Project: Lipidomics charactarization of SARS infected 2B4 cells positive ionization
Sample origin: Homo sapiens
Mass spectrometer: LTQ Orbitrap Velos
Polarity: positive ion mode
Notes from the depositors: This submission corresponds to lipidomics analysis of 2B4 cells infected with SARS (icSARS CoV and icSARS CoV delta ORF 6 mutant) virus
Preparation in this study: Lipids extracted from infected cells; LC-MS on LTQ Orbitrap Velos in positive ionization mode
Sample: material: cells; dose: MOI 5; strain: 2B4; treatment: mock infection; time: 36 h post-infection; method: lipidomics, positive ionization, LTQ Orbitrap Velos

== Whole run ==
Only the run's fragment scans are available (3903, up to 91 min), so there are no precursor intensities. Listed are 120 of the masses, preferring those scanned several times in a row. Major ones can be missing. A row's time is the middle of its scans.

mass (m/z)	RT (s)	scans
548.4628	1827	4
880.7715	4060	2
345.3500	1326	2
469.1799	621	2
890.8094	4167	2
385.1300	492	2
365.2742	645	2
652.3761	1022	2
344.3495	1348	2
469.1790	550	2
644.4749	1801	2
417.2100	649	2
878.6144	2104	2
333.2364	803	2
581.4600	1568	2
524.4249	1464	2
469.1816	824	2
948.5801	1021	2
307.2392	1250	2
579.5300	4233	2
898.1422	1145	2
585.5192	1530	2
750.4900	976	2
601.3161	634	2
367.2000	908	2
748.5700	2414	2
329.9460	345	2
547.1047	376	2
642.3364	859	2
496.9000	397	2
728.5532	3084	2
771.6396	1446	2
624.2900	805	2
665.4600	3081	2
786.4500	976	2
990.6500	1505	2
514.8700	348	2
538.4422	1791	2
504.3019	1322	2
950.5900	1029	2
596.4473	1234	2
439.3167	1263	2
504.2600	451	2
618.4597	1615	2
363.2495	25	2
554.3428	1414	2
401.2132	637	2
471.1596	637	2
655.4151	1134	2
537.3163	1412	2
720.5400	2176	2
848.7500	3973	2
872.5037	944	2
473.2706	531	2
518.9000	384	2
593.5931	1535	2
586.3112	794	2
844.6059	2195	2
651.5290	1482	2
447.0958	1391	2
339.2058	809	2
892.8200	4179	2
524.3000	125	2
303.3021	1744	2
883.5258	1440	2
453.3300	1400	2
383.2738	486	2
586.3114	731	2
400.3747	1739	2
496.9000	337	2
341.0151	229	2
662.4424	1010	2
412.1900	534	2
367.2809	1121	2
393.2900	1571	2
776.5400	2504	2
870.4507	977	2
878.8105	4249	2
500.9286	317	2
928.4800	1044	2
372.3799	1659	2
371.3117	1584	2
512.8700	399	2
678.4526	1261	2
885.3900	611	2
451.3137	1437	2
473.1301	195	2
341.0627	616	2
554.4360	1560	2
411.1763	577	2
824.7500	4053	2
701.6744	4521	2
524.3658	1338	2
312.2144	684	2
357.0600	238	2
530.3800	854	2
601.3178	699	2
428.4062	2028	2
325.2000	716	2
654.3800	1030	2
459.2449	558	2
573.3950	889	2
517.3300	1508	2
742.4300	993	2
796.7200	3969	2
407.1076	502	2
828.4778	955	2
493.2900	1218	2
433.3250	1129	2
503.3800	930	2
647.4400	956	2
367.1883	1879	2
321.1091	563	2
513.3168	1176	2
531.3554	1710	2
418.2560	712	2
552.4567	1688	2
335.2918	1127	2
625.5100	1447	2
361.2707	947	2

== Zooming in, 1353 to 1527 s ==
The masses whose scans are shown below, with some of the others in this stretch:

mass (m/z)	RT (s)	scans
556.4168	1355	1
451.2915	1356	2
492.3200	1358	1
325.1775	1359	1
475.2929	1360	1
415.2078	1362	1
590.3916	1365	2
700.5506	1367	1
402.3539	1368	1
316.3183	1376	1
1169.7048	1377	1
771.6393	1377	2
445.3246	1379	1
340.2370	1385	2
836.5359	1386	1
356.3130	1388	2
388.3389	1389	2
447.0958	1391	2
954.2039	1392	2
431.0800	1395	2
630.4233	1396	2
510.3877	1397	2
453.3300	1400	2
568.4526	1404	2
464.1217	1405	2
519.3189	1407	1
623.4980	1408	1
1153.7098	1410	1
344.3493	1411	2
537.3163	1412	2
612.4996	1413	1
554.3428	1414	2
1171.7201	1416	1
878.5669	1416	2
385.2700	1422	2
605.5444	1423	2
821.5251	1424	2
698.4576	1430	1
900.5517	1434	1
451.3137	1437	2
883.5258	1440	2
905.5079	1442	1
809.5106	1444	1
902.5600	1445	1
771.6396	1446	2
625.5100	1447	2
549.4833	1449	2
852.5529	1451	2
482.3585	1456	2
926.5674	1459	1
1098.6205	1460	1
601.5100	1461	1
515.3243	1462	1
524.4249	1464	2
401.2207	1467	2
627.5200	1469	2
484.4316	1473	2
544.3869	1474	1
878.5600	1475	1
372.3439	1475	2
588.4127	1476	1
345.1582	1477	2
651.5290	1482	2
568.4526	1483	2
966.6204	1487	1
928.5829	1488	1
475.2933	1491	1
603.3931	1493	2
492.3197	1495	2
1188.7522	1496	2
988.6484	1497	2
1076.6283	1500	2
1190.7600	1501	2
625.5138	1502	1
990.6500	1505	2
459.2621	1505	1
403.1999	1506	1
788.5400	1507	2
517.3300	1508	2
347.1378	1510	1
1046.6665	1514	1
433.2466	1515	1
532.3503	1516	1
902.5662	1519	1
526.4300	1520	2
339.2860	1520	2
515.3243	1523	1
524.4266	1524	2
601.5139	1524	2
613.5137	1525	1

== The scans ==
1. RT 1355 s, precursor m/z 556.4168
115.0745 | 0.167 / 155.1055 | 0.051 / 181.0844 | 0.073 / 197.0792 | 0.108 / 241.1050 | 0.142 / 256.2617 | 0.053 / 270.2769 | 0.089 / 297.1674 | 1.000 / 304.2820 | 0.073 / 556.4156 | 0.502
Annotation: Ion formula probably C31H58NO7+. Estimated probability 0.64.
Annotated peaks: m/z 556.4156 C31H58NO7+ (precursor); m/z 304.2820 C17H38NO3+; m/z 297.1674 C16H25O5+; m/z 270.2769 C17H36NO+; m/z 256.2617 C16H34NO+; m/z 241.1050 C12H17O5+; m/z 197.0792 C10H13O4+; m/z 181.0844 C10H13O3+; m/z 155.1055 C9H15O2+; m/z 115.0745 C6H11O2+

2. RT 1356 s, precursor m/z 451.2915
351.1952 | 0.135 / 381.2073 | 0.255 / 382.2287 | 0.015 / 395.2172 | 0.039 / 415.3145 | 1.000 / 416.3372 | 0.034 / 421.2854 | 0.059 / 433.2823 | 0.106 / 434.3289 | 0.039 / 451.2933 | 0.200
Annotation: Mass differences fit H2O to 433.2823, HCl to 415.3145.

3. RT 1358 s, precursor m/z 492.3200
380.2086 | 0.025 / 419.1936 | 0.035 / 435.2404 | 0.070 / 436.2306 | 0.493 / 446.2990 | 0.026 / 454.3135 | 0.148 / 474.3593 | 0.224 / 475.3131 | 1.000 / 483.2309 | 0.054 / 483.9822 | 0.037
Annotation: Ion formula probably C28H47NO4P+. This ion alone may not settle the call. Much of the strong signal is not assigned to this ion.

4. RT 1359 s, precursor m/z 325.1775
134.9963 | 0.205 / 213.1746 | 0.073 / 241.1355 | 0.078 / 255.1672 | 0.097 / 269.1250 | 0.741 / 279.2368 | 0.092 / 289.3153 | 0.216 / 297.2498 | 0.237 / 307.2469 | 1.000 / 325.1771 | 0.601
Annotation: Ion formula probably C21H25O3+. This scan alone may not settle the call. Much of the strong signal is not assigned to this ion.

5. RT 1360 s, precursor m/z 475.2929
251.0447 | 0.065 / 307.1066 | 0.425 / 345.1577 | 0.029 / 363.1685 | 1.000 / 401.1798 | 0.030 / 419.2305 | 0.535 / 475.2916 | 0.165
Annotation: C28H44O4P+; most likely C28H43O4P as [M+H]+. No structure assigned. Estimated probability 0.99. Class: Organic phosphoric acids and derivatives.
Annotated peaks: m/z 475.2916 C28H44O4P+ (precursor); m/z 419.2305 C24H36O4P+; m/z 363.1685 C20H28O4P+; m/z 307.1066 C16H20O4P+; m/z 251.0447 C12H12O4P+
Ranked candidates for C28H43O4P [M+H]+: 0.36 bis(2,4-ditert-butylphenyl) hydrogen phosphate, CC(C)(C)c1ccc(OP(=O)(O)Oc2ccc(C(C)(C)C)cc2C(C)(C)C)c(C(C)(C)C)c1; 0.64 other

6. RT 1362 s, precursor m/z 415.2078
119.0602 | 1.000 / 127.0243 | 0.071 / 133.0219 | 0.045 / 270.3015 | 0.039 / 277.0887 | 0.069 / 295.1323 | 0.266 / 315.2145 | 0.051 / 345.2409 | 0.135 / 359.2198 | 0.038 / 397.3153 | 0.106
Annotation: Ion formula probably C24H31O6+. This scan alone may not settle the call. Much of the strong signal is not assigned to this ion.

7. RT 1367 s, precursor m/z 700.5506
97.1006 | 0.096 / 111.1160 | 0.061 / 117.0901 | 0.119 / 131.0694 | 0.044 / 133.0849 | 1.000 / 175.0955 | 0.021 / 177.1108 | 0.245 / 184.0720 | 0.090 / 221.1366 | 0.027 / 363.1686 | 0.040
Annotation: C36H78NO11+; most likely C36H74O11 as [M+NH4]+. No structure assigned. Estimated probability 0.99. Class: Organooxygen compounds.
Annotated peaks: m/z 177.1108 C8H17O4+; m/z 133.0849 C6H13O3+; m/z 131.0694 C6H11O3+; m/z 117.0901 C6H13O2+; m/z 111.1160 C8H15+; m/z 97.1006 C7H13+
Ranked candidates for C36H74O11 [M+NH4]+: 0.50 CCCCCCCCCCCCCCCCOCCOCCOCCOCCOCCOCCOCCOCCOCCOCCO; 0.50 other

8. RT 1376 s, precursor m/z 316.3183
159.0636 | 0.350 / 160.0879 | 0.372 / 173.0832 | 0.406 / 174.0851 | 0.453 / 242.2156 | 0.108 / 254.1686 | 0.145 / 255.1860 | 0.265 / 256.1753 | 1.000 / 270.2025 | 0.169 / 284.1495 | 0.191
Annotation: Ion formula probably C19H42NO2+.

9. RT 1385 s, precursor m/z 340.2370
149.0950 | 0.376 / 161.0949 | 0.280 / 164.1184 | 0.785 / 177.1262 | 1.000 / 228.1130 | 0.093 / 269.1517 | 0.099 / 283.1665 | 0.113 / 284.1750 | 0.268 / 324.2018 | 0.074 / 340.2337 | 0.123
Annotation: [M]+, C23H32O2, Cc1cc(Cc2cc(C)cc(C(C)(C)C)c2O)c(O)c(C(C)(C)C)c1, 2,2`-Methylenebis(6-tert-butyl-p-cresol) [level 2] Regioisomers cannot be ruled out by MS2. Class: Benzene and substituted derivatives.
Annotated peaks: m/z 340.2337 C23H32O2+ (precursor); m/z 284.1750 C19H24O2+•; m/z 283.1665 C19H23O2+ (*c1cc(C)cc(Cc2cc(C)cc(C(C)(C)C)c2O)c1O); m/z 269.1517 C18H21O2+; m/z 177.1262 C12H17O+ (*Cc1cc(C)cc(C(C)(C)C)c1O); m/z 164.1184 C11H16O+•; m/z 161.0949 C11H13O+; m/z 149.0950 C10H13O+

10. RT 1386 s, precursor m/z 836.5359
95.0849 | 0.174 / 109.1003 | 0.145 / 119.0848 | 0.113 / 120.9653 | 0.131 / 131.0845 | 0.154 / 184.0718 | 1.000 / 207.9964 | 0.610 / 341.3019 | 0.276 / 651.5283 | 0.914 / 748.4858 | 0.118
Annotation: phosphatidylserine; PS 40:6; C46H78NO10P; [M+H]+.
Annotated peaks: m/z 748.4858 C42H71NO8P+; m/z 341.3019 C21H41O3+; m/z 131.0845 C10H11+; m/z 119.0848 C9H11+; m/z 109.1003 C8H13+; m/z 95.0849 C7H11+

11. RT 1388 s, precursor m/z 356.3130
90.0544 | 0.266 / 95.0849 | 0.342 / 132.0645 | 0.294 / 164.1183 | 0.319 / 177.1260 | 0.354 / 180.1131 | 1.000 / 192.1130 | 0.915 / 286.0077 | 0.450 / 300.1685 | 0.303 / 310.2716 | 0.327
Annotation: C21H42NO3+; most likely C21H41NO3 as [M+H]+. No structure assigned. Estimated probability 0.92.
Annotated peaks: m/z 310.2716 C19H36NO2+; m/z 180.1131 C11H16O2+•; m/z 177.1260 C12H17O+; m/z 164.1183 C11H16O+•; m/z 132.0645 C5H10NO3+; m/z 95.0849 C7H11+; m/z 90.0544 C3H8NO2+

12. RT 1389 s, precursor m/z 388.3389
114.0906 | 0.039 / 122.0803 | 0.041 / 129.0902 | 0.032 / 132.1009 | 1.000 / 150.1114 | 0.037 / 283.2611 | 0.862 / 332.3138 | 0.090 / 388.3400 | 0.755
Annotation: The ion is C22H46NO4+. Estimated probability 1.00. Class: Fatty Acyls.
Annotated peaks: m/z 388.3400 C22H46NO4+ (precursor); m/z 332.3138 C19H42NO3+; m/z 283.2611 C18H35O2+; m/z 132.1009 C6H14NO2+; m/z 122.0803 C4H12NO3+

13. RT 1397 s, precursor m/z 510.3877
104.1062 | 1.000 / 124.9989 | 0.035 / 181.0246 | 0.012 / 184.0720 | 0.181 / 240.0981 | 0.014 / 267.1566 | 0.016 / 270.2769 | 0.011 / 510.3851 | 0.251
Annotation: [M+H]+ of LPC O-18:0, C26H56NO6P; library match, given at the level the spectrum supports. Belongs to ether lysophosphatidylcholine.
Annotated peaks: m/z 510.3851 C26H57NO6P+ (precursor); m/z 240.0981 C8H19NO5P+; m/z 184.0720 C5H15NO4P+; m/z 181.0246 C5H10O5P+; m/z 124.9989 C2H6O4P+; m/z 104.1062 C5H14NO+

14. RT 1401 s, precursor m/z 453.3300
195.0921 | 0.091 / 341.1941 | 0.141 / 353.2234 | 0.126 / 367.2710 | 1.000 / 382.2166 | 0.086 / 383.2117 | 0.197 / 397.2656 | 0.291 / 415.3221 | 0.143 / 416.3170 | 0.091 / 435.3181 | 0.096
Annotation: Formula candidates: C25H45N2O5+, score 0.25.

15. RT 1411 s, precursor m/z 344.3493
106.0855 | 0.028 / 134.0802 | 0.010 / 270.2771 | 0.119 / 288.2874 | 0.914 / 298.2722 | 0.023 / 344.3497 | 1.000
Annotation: The ion is C21H46NO2+. Estimated probability 0.97.
Annotated peaks: m/z 344.3497 C21H46NO2+ (precursor); m/z 288.2874 C17H38NO2+; m/z 270.2771 C17H36NO+

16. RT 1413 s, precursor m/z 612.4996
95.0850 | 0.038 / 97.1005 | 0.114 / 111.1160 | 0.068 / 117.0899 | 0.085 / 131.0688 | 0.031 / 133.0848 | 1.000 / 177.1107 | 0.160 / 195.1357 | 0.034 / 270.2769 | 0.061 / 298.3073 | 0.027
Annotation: C32H70NO9+; most likely C32H66O9 as [M+NH4]+. No structure assigned. Estimated probability 0.94. Class: Organooxygen compounds.
Annotated peaks: m/z 270.2769 C17H36NO+; m/z 117.0899 C6H13O2+; m/z 111.1160 C8H15+; m/z 97.1005 C7H13+
Ranked candidates for C32H66O9 [M+NH4]+: 0.50 CCCCCCCCCCCCCCCCOCCOCCOCCOCCOCCOCCOCCOCCO; 0.50 other

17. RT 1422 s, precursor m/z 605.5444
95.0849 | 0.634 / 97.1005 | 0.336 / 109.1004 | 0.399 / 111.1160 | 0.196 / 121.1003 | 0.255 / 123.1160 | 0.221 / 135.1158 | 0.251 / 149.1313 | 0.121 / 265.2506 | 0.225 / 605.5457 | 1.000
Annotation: C39H73O4+; most likely C39H74O5 as [M+H-H2O]+. No structure assigned. Estimated probability 0.95. Class: Glycerolipids.
Annotated peaks: m/z 605.5457 C39H73O4+ (precursor); m/z 265.2506 C18H33O+; m/z 149.1313 C11H17+; m/z 135.1158 C10H15+; m/z 123.1160 C9H15+; m/z 121.1003 C9H13+; m/z 111.1160 C8H15+; m/z 109.1004 C8H13+; m/z 97.1005 C7H13+; m/z 95.0849 C7H11+

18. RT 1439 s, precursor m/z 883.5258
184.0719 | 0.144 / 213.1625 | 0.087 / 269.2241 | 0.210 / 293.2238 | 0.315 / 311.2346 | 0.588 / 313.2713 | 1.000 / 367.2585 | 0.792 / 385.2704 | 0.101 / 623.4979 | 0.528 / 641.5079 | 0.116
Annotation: [M+H]+ of PI 38:6, C47H79O13P. Estimated probability 0.96.
Annotated peaks: m/z 385.2704 C25H37O3+; m/z 367.2585 C18H40O5P+; m/z 313.2713 C19H37O3+; m/z 311.2346 C22H31O+; m/z 293.2238 C22H29+; m/z 269.2241 C20H29+; m/z 213.1625 C16H21+

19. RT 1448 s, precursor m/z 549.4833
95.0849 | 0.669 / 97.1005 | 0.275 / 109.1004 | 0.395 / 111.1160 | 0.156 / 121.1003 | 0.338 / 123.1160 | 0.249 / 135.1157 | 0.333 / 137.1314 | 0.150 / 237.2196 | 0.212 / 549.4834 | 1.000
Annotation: The ion is C35H65O4+. Estimated probability 0.99. Class: Glycerolipids.
Annotated peaks: m/z 549.4834 C35H65O4+ (precursor); m/z 237.2196 C16H29O+; m/z 137.1314 C10H17+; m/z 135.1157 C10H15+; m/z 123.1160 C9H15+; m/z 121.1003 C9H13+; m/z 111.1160 C8H15+; m/z 109.1004 C8H13+; m/z 97.1005 C7H13+; m/z 95.0849 C7H11+

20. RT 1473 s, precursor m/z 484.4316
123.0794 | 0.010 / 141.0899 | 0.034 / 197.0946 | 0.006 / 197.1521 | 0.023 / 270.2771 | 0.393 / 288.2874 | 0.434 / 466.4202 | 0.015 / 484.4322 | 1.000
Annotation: Ion formula probably C29H58NO4+. Estimated probability 0.82.
Annotated peaks: m/z 484.4322 C29H58NO4+ (precursor); m/z 288.2874 C17H38NO2+; m/z 270.2771 C17H36NO+; m/z 197.1521 C12H21O2+; m/z 141.0899 C8H13O2+

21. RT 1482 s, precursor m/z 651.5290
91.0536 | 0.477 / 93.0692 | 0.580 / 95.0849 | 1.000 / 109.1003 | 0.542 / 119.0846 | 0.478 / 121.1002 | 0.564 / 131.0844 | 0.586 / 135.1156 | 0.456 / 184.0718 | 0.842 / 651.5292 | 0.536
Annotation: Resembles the [M+H-H2O]+ spectrum of DG 36:6 (m/z 595.4721); the precursor differs by +C4H8. That gives C43H71O4+. The scaffold is a hypothesis.
Annotated peaks: m/z 651.5292 C43H71O4+ (precursor); m/z 135.1156 C10H15+; m/z 131.0844 C10H11+; m/z 121.1002 C9H13+; m/z 119.0846 C9H11+; m/z 109.1003 C8H13+; m/z 95.0849 C7H11+; m/z 93.0692 C7H9+; m/z 91.0536 C7H7+

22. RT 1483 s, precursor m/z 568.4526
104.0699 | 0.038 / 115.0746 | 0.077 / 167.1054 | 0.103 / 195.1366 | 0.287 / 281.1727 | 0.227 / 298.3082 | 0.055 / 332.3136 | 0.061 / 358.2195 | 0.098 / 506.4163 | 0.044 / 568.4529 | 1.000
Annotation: The ion is C33H62NO6+. Estimated probability 0.93.
Annotated peaks: m/z 568.4529 C33H62NO6+ (precursor); m/z 506.4163 C31H56NO4+; m/z 358.2195 C18H32NO6+; m/z 332.3136 C19H42NO3+; m/z 298.3082 C19H40NO+; m/z 281.1727 C16H25O4+; m/z 195.1366 C12H19O2+; m/z 167.1054 C10H15O2+; m/z 115.0746 C6H11O2+; m/z 104.0699 C4H10NO2+

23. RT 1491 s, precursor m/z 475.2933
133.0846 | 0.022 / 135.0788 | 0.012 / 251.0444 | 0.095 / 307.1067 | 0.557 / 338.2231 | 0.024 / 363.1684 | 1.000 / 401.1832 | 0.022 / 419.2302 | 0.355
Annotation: C28H44O4P+; most likely C28H43O4P as [M+H]+. No structure assigned. Estimated probability 0.99. Class: Organic phosphoric acids and derivatives.
Annotated peaks: m/z 419.2302 C24H36O4P+; m/z 363.1684 C20H28O4P+; m/z 307.1067 C16H20O4P+; m/z 251.0444 C12H12O4P+
Ranked candidates for C28H43O4P [M+H]+: 0.36 bis(2,4-ditert-butylphenyl) hydrogen phosphate, CC(C)(C)c1ccc(OP(=O)(O)Oc2ccc(C(C)(C)C)cc2C(C)(C)C)c(C(C)(C)C)c1; 0.64 other

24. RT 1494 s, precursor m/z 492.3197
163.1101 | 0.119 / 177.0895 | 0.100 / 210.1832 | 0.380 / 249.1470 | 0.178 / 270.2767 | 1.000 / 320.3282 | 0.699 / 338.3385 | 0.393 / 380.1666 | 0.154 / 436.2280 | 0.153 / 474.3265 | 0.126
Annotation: The ion is C28H47NO4P+. This ion alone may not settle the call. Estimated probability 0.90.
Annotated peaks: m/z 338.3385 C22H44NO+; m/z 320.3282 C22H42N+; m/z 270.2767 C17H36NO+; m/z 210.1832 C13H24NO+; m/z 163.1101 C11H15O+

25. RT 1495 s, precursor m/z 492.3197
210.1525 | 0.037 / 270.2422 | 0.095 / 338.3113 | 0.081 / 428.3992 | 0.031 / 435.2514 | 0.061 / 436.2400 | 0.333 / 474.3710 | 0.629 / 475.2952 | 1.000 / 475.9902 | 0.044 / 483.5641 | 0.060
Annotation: The ion is C28H47NO4P+. This ion alone may not settle the call. Estimated probability 0.92.
Annotated peaks: m/z 475.2952 C28H44O4P+

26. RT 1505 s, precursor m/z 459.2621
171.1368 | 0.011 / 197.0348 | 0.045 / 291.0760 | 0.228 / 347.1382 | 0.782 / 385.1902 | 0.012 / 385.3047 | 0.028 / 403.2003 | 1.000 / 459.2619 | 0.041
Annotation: Ion formula probably C27H40O4P+. Estimated probability 0.54.
Annotated peaks: m/z 459.2619 C27H40O4P+ (precursor); m/z 403.2003 C23H32O4P+; m/z 347.1382 C19H24O4P+; m/z 291.0760 C15H16O4P+; m/z 197.0348 C9H10O3P+

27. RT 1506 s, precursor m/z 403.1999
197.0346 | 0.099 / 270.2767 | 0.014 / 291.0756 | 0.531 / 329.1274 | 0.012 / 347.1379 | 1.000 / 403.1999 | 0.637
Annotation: Ion formula probably C23H32O4P+. Estimated probability 0.60.
Annotated peaks: m/z 403.1999 C23H32O4P+ (precursor); m/z 347.1379 C19H24O4P+; m/z 291.0756 C15H16O4P+; m/z 197.0346 C9H10O3P+
Ranked candidates for C23H31O4P [M+H]+: 0.31 Cc1cc2c(c(C(C)(C)C)c1)OP(=O)(O)Oc1c(cc(C)cc1C(C)(C)C)C2; 0.69 other

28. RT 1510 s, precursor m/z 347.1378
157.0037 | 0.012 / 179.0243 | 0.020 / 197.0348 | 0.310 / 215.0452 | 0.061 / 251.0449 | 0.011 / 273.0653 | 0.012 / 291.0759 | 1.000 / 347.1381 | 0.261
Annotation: Mass differences fit C4H8 to 291.0759. Formula candidates: C19H24O4P+, score 0.76; C20H24ClO3+, score 0.16. The first would be C19H23O4P as [M+H]+. Under C19H24O4P+: peaks explained: 291.0759 C15H16O4P+, 215.0452 C9H12O4P+, 197.0348 C9H10O3P+.

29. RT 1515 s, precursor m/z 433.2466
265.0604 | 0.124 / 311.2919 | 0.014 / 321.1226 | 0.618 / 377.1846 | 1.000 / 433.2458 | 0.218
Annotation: C25H38O4P+; most likely C25H37O4P as [M+H]+. No structure assigned. Estimated probability 0.84.
Annotated peaks: m/z 433.2458 C25H38O4P+ (precursor); m/z 377.1846 C21H30O4P+; m/z 321.1226 C17H22O4P+; m/z 265.0604 C13H14O4P+

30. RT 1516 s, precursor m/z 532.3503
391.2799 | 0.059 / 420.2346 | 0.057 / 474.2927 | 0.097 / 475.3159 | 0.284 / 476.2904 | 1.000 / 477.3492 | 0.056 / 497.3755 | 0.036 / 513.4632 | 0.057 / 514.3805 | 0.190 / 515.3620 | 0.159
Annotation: Ion formula probably C31H51NO4P+. This ion alone may not settle the call. Estimated probability 0.53.
Annotated peaks: m/z 476.2904 C27H43NO4P+; m/z 475.3159 C28H46NO3P+•

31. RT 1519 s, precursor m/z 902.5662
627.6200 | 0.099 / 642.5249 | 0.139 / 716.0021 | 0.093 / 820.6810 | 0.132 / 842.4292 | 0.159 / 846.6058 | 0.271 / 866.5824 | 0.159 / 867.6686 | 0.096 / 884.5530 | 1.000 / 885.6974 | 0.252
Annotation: Ion formula probably C47H85NO13P+. This scan alone may not settle the call.

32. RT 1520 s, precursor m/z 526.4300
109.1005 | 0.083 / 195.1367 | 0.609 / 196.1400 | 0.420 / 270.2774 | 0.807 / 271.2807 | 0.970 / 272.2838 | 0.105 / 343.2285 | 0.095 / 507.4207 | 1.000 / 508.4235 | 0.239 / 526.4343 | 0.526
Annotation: Small ions: 109.1005 C8H13+.

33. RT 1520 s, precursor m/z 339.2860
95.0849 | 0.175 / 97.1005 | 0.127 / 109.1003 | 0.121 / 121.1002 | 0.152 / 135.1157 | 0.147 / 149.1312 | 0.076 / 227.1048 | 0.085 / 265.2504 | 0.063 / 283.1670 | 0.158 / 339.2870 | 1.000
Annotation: C21H39O3+; most likely C21H40O4 as [M+H-H2O]+. No structure assigned. Estimated probability 0.82.
Annotated peaks: m/z 339.2870 C21H39O3+ (precursor); m/z 265.2504 C18H33O+; m/z 149.1312 C11H17+; m/z 135.1157 C10H15+; m/z 121.1002 C9H13+; m/z 109.1003 C8H13+; m/z 97.1005 C7H13+; m/z 95.0849 C7H11+

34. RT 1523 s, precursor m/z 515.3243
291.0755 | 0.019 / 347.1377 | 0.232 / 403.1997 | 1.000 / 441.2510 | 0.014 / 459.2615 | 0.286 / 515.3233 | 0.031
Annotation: C31H48O4P+; most likely C31H47O4P as [M+H]+. No structure assigned. Estimated probability 0.85.
Annotated peaks: m/z 515.3233 C31H48O4P+ (precursor); m/z 459.2615 C27H40O4P+; m/z 403.1997 C23H32O4P+; m/z 347.1377 C19H24O4P+

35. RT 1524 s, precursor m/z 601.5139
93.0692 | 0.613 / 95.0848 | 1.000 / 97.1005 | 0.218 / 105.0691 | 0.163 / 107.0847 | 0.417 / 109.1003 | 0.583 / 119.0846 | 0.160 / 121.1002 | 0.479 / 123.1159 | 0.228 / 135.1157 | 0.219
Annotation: C39H69O4+; most likely C39H70O5 as [M+H-H2O]+. No structure assigned. Estimated probability 0.96. Class: Glycerolipids.
Annotated peaks: m/z 135.1157 C10H15+; m/z 123.1159 C9H15+; m/z 121.1002 C9H13+; m/z 119.0846 C9H11+; m/z 109.1003 C8H13+; m/z 107.0847 C8H11+; m/z 105.0691 C8H9+; m/z 97.1005 C7H13+; m/z 95.0848 C7H11+; m/z 93.0692 C7H9+

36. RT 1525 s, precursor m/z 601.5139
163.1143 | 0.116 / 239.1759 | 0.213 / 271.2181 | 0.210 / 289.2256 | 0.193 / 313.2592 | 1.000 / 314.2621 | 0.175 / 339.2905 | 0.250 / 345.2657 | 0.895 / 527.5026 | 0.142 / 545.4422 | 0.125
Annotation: Ion formula probably C39H69O4+. This scan alone may not settle the call. Much of the strong signal is not assigned to this ion.

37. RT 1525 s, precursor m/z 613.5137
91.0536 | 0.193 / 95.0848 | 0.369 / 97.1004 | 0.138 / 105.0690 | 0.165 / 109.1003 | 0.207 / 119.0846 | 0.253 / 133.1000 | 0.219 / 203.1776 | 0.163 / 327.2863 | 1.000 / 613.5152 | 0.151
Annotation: Ion formula probably C40H69O4+.
Annotated peaks: m/z 613.5152 C40H69O4+ (precursor); m/z 327.2863 C20H39O3+; m/z 203.1776 C15H23+; m/z 133.1000 C10H13+; m/z 119.0846 C9H11+; m/z 109.1003 C8H13+; m/z 105.0690 C8H9+; m/z 97.1004 C7H13+; m/z 95.0848 C7H11+; m/z 91.0536 C7H7+

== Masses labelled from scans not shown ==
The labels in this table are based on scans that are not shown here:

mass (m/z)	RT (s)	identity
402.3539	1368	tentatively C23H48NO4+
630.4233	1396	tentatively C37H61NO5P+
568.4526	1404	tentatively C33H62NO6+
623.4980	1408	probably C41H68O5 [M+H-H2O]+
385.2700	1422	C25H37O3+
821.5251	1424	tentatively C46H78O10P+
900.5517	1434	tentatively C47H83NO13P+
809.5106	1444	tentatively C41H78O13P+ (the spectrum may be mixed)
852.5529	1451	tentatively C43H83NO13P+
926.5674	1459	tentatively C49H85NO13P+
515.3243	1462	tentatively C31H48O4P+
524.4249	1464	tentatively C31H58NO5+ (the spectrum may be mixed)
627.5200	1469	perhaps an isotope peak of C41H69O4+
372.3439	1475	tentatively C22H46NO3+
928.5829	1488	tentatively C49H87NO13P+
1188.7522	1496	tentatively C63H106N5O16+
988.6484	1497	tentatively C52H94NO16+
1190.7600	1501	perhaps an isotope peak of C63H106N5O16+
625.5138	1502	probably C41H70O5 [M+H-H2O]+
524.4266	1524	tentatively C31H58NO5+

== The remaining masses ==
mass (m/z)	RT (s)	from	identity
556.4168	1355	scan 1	tentatively C31H58NO7+
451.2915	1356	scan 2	unknown
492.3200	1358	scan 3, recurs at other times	tentatively C28H47NO4P+ (the spectrum may be mixed) (perhaps background, or a peak's tail)
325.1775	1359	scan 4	tentatively C21H25O3+ (the spectrum may be mixed)
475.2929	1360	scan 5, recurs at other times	probably C28H43O4P [M+H]+ (perhaps background, or a peak's tail)
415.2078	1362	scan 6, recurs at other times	tentatively C24H31O6+ (the spectrum may be mixed) (perhaps background, or a peak's tail)
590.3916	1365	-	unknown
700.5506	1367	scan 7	probably C36H74O11 [M+NH4]+
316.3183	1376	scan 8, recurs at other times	tentatively C19H42NO2+ (perhaps background, or a peak's tail)
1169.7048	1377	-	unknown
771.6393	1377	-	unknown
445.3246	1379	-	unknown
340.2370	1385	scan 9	putatively 2,2`-Methylenebis(6-tert-butyl-p-cresol), C23H32O2 [M]+, usually a lab contaminant
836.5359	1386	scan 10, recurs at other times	PS 40:6, C46H78NO10P [M+H]+ (perhaps background, or a peak's tail)
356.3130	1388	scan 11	probably C21H41NO3 [M+H]+
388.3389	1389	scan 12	C22H46NO4+
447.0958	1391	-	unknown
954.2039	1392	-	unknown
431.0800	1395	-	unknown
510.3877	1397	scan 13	putatively LPC O-18:0, C26H56NO6P [M+H]+
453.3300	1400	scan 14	unknown
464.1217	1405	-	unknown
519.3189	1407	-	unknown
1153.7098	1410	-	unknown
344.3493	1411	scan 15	C21H46NO2+
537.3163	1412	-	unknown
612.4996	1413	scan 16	probably C32H66O9 [M+NH4]+
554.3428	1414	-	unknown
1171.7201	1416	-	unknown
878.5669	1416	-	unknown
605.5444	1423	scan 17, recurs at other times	probably C39H74O5 [M+H-H2O]+ (perhaps background, or a peak's tail)
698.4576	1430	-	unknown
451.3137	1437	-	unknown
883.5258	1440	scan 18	PI 38:6, C47H79O13P [M+H]+
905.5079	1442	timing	probably [M+Na]+ of the molecule that gives 883.5258 (PI 38:6)
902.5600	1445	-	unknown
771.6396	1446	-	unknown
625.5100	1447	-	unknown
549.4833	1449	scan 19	C35H65O4+
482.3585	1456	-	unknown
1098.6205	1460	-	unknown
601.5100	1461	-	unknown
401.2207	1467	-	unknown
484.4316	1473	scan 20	tentatively C29H58NO4+
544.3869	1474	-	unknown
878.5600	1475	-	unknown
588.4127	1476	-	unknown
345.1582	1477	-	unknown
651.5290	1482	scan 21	C43H71O4+
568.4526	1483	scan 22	C33H62NO6+
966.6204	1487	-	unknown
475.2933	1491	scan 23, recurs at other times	probably C28H43O4P [M+H]+ (perhaps background, or a peak's tail)
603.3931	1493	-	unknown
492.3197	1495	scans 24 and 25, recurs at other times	probably C28H47NO4P+ (perhaps background, or a peak's tail)
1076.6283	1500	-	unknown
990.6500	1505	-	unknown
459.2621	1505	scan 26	tentatively C27H40O4P+
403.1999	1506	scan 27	tentatively C23H32O4P+
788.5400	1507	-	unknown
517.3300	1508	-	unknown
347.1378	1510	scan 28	unknown
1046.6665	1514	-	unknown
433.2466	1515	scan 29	probably C25H37O4P [M+H]+
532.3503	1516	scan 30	tentatively C31H51NO4P+
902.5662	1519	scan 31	tentatively C47H85NO13P+
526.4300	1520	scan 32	unknown
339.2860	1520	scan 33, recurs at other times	probably C21H40O4 [M+H-H2O]+ (perhaps background, or a peak's tail)
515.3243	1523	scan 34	probably C31H47O4P [M+H]+
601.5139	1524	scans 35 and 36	probably C39H70O5 [M+H-H2O]+
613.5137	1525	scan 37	tentatively C40H69O4+

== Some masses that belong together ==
- At 1440 s, 2 masses probably come from one molecule, PI 38:6 (C47H79O13P): 883.5258 [M+H]+ and 905.5079 [M+Na]+.